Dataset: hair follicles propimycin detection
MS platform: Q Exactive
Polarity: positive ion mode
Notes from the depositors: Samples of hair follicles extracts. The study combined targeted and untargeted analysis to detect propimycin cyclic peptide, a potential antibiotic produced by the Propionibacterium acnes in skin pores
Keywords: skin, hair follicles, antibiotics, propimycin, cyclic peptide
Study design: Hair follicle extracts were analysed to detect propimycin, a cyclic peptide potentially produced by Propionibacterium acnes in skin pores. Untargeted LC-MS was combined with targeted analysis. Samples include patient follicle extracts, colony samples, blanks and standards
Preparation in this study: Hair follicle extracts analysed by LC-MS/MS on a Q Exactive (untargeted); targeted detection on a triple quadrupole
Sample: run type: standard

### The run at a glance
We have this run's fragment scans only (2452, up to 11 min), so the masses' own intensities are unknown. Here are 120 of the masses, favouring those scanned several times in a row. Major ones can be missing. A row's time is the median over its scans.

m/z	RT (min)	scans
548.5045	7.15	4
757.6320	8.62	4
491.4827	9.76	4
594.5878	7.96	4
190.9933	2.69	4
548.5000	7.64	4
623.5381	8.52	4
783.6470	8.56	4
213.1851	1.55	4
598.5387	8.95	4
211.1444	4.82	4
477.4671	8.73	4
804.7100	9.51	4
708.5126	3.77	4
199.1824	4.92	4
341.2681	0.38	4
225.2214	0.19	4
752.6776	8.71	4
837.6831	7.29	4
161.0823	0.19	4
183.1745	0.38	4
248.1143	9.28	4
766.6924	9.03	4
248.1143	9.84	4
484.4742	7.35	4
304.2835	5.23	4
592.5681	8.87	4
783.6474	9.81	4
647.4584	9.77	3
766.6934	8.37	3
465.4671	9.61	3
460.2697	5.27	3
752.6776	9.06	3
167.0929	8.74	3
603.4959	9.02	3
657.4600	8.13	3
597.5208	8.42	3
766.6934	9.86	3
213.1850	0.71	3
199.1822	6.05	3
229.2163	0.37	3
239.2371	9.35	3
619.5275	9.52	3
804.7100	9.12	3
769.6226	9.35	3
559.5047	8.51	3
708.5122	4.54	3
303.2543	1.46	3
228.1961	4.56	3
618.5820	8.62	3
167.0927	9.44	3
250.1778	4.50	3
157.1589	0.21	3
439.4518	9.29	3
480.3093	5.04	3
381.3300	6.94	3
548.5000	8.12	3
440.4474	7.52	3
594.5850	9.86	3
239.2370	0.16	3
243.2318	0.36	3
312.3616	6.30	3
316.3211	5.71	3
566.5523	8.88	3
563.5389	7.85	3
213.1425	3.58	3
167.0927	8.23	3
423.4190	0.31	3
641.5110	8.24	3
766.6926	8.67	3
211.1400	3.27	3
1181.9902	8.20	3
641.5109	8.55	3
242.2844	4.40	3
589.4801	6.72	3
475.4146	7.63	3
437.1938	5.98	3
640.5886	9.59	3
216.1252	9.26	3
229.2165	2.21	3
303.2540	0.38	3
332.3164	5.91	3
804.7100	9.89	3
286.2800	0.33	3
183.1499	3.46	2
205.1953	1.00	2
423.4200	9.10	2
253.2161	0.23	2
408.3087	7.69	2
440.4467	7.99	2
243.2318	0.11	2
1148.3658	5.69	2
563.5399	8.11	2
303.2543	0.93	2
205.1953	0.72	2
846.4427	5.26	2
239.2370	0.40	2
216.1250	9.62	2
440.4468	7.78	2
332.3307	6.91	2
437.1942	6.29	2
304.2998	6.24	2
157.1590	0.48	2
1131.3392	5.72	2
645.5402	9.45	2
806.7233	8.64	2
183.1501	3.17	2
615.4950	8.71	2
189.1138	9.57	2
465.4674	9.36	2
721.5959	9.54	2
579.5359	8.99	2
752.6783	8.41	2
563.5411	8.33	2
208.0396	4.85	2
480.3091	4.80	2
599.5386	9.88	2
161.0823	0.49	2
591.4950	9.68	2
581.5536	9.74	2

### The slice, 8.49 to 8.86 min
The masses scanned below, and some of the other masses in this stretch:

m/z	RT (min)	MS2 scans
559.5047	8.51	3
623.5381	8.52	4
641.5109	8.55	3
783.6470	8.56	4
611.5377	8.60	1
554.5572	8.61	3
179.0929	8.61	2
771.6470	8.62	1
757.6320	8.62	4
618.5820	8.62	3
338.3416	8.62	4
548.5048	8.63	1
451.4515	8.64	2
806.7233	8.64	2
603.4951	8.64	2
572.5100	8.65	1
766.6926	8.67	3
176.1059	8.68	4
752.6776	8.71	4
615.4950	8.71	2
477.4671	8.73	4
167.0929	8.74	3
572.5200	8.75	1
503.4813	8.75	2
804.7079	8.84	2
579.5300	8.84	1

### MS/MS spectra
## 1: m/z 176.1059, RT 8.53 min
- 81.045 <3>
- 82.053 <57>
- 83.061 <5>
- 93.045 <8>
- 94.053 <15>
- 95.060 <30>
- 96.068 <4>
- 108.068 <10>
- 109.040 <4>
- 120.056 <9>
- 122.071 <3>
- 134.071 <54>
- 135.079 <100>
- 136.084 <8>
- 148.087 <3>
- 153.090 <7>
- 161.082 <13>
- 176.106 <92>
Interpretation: By mass alone: 161.082 C8H9N4+, 134.071 C7H8N3+, 120.056 C6H6N3+. No confident formula. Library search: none.

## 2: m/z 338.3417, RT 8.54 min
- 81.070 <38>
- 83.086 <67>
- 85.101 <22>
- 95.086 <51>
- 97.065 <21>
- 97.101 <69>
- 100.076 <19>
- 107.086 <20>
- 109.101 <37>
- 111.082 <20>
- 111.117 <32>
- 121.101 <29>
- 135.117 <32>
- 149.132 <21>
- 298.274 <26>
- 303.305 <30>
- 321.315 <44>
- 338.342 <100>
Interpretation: Losses from the precursor: NH3 to 321.315, H2O + NH3 to 303.305. C22H44NO+; most likely C22H43NO as [M+H]+. No structure assigned.

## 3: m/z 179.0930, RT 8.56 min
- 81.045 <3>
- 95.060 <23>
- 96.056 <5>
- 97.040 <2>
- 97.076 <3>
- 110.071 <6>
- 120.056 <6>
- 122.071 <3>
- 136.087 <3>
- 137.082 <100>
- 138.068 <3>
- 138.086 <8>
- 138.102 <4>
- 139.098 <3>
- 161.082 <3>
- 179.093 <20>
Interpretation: Losses from the precursor: C2H2O to 137.082. C8H11N4O+; most likely C8H10N4O as [M+H]+. No structure assigned.

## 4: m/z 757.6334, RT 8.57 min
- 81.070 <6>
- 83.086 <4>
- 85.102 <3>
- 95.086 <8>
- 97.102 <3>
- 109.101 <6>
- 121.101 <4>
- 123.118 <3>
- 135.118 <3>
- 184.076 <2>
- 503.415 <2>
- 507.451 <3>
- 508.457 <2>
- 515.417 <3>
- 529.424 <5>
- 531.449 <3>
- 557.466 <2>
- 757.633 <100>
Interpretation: C46H86NaO6+; most likely C46H86O6 as [M+Na]+. No structure assigned. Likely class: Glycerolipids.

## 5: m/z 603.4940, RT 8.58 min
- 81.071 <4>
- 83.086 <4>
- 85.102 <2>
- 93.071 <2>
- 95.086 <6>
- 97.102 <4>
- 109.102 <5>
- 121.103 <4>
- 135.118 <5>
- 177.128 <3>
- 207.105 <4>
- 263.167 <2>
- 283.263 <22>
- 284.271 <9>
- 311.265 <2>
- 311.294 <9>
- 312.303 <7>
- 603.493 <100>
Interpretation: Ion formula probably C36H68NaO5+. Another ion of the same compound would help confirm this.

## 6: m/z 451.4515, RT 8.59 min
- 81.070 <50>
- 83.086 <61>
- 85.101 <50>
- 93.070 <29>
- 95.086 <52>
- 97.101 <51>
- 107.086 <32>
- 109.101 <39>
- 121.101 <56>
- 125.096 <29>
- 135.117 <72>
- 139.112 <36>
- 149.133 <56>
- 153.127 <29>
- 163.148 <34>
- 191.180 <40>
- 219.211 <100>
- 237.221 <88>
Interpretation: Ion formula probably C30H59O2+.

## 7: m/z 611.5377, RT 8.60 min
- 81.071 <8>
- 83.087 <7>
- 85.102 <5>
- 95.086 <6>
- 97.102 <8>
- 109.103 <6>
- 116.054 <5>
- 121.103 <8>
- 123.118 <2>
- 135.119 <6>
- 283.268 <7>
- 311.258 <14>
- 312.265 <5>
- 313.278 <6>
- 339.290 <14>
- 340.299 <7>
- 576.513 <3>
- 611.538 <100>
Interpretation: By mass alone: 85.102 C6H13+. No confident formula. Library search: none.

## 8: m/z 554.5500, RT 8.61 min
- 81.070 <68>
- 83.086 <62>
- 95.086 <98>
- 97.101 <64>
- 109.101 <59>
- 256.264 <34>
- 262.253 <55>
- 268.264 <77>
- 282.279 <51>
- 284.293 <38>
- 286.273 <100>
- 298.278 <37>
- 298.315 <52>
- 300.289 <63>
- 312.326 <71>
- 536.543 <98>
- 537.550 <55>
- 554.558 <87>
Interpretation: By mass alone: 109.101 C8H13+, 97.101 C7H13+, 95.086 C7H11+, 83.086 C6H11+, 81.070 C6H9+. No confident formula. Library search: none.

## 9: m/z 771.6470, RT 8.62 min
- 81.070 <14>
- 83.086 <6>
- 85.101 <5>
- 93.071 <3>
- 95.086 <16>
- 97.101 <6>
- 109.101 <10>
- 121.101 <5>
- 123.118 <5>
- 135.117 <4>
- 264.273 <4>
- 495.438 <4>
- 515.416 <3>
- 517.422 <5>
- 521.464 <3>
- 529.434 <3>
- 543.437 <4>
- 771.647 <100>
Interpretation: C47H88NaO6+; most likely C47H88O6 as [M+Na]+. No structure assigned. A better scan would help confirm this.

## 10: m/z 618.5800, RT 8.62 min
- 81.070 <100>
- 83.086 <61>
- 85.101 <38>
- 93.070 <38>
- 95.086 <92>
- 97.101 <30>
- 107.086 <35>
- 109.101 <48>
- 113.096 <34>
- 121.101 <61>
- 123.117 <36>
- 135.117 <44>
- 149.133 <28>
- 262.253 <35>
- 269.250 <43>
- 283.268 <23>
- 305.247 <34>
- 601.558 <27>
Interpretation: By mass alone: 109.101 C8H13+, 95.086 C7H11+, 85.101 C6H13+, 83.086 C6H11+, 81.070 C6H9+. Ranked ion formulas (unconfirmed): C40H76NO3+, score 0.31. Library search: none.

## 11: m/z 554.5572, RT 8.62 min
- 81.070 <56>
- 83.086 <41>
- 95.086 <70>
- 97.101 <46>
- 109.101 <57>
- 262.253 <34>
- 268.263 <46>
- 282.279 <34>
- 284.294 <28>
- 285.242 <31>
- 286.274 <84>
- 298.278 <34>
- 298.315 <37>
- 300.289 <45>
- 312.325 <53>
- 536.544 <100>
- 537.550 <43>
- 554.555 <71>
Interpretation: By mass alone: 109.101 C8H13+, 97.101 C7H13+, 95.086 C7H11+, 83.086 C6H11+, 81.070 C6H9+. No confident formula. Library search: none.

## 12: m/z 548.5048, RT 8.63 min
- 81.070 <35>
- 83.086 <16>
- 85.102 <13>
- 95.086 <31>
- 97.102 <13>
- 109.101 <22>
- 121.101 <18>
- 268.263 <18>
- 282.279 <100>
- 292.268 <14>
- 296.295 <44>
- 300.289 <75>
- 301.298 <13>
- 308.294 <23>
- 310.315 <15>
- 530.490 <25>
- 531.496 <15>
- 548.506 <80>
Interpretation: By mass alone: 109.101 C8H13+, 95.086 C7H11+, 83.086 C6H11+, 81.070 C6H9+. Ranked ion formulas (unconfirmed): C35H66NO3+, score 0.59. If right, neutral C35H65NO3, [M+H]+. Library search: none.

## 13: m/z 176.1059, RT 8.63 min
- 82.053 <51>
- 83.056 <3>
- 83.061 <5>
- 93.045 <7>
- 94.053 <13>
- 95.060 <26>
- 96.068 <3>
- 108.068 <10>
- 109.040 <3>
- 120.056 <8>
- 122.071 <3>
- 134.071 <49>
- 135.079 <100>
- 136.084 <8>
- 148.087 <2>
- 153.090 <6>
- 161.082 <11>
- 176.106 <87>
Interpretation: By mass alone: 161.082 C8H9N4+, 134.071 C7H8N3+, 120.056 C6H6N3+. No confident formula. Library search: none.

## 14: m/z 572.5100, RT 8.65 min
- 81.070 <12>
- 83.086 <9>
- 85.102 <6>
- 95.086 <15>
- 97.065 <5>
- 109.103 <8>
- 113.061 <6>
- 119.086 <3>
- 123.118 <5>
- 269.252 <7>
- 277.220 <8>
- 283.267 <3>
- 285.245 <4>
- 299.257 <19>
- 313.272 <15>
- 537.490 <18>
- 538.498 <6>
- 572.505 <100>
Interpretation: By mass alone: 97.065 C6H9O+, 95.086 C7H11+, 81.070 C6H9+. No confident formula. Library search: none.

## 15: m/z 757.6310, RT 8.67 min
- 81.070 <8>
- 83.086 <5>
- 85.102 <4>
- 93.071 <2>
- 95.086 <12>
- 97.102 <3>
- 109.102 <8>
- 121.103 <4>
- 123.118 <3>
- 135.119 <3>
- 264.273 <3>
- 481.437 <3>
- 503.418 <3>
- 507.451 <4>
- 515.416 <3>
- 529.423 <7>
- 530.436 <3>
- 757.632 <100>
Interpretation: Ion formula probably C46H86NaO6+.

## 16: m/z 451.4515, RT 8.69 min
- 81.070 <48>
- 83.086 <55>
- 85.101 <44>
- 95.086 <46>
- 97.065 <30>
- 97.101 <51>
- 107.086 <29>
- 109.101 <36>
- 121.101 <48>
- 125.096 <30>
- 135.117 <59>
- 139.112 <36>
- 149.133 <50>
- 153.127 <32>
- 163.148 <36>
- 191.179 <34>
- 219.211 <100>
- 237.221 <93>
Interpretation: Ion formula probably C30H59O2+.

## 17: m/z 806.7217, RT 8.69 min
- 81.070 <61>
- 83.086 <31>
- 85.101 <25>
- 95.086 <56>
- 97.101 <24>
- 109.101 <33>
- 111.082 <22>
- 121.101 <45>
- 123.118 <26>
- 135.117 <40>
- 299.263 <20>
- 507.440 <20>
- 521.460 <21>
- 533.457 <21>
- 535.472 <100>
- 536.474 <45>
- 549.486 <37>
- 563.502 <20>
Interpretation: [M+NH4]+ of TG 47:2, C50H92O6 (rule-based lipid annotation). Sum composition; the individual chains are not resolved.

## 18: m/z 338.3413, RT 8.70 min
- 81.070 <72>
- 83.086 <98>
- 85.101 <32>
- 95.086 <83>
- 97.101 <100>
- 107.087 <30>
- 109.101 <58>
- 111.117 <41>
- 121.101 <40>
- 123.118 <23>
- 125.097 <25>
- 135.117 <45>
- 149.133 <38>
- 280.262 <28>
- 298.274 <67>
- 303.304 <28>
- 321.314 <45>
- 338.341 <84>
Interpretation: Losses from the precursor: NH3 to 321.314, H2O + NH3 to 303.304. C22H44NO+; most likely C22H43NO as [M+H]+. No structure assigned. Likely class: Fatty Acyls.

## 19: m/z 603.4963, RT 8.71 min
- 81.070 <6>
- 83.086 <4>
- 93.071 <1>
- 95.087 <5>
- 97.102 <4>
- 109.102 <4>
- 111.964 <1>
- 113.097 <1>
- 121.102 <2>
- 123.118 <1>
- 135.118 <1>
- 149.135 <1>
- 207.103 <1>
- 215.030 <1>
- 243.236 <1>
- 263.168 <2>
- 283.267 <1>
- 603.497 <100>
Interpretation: Ion formula probably C36H68NaO5+.

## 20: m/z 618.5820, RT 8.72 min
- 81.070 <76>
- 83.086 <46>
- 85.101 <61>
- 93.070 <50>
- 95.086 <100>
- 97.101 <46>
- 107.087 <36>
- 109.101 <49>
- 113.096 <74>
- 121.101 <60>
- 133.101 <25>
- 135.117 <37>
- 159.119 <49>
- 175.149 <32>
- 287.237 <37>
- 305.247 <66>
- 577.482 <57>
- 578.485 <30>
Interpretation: By mass alone: 113.096 C7H13O+, 95.086 C7H11+, 93.070 C7H9+, 85.101 C6H13+, 81.070 C6H9+. Ranked ion formulas (unconfirmed): C40H76NO3+, score 0.50. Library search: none.

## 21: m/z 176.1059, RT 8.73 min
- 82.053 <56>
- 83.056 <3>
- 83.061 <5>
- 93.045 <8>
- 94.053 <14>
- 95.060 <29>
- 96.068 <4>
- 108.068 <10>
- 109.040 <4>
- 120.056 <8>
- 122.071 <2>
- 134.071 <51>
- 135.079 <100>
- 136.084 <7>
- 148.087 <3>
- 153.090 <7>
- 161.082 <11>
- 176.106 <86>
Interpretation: By mass alone: 161.082 C8H9N4+, 134.071 C7H8N3+, 120.056 C6H6N3+. No confident formula. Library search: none.

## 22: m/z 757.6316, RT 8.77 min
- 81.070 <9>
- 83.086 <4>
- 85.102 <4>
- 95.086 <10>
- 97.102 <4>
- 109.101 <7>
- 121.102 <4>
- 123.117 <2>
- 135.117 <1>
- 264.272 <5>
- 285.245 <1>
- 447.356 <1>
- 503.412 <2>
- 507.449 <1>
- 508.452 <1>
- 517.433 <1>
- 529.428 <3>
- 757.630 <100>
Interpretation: C46H86NaO6+; most likely C46H86O6 as [M+Na]+. No structure assigned.

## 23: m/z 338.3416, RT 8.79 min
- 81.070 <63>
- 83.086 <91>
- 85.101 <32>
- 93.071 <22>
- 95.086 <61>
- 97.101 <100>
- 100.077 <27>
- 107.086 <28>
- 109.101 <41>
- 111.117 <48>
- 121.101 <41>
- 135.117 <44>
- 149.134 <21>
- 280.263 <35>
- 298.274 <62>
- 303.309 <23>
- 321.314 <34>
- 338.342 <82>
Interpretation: C22H44NO+; most likely C22H43NO as [M+H]+. No structure assigned. Likely class: Fatty Acyls.

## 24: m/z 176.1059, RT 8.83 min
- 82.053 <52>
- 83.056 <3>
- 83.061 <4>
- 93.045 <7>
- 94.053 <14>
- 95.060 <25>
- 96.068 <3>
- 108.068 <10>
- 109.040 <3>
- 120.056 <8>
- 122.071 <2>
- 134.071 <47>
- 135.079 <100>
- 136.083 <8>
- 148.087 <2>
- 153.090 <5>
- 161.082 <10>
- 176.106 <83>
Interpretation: By mass alone: 161.082 C8H9N4+, 134.071 C7H8N3+, 120.056 C6H6N3+. No confident formula. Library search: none.

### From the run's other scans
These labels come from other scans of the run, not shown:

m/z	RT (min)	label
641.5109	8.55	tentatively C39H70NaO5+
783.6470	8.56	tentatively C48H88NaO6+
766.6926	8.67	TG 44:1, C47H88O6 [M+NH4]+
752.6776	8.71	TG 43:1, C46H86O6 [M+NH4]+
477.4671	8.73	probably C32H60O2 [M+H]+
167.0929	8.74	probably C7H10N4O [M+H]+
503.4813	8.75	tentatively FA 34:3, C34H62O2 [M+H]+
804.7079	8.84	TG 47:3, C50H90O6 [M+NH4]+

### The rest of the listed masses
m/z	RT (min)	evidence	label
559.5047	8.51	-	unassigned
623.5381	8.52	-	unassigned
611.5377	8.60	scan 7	unassigned
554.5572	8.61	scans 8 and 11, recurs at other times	unassigned (perhaps background, or a peak's tail)
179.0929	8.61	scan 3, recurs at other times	probably C8H10N4O [M+H]+ (perhaps background, or a peak's tail)
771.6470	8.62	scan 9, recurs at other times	probably C47H88O6 [M+Na]+ (perhaps background, or a peak's tail)
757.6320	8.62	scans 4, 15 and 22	probably C46H86O6 [M+Na]+
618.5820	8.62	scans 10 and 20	unassigned
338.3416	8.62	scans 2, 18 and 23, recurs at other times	probably C22H43NO [M+H]+ (perhaps background, or a peak's tail)
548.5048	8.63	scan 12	unassigned
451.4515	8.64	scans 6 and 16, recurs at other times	tentatively C30H59O2+ (perhaps background, or a peak's tail)
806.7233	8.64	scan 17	TG 47:2, C50H92O6 [M+NH4]+
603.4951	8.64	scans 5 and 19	tentatively C36H68NaO5+
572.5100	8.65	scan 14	unassigned
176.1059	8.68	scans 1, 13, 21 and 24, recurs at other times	unassigned (perhaps background, or a peak's tail)
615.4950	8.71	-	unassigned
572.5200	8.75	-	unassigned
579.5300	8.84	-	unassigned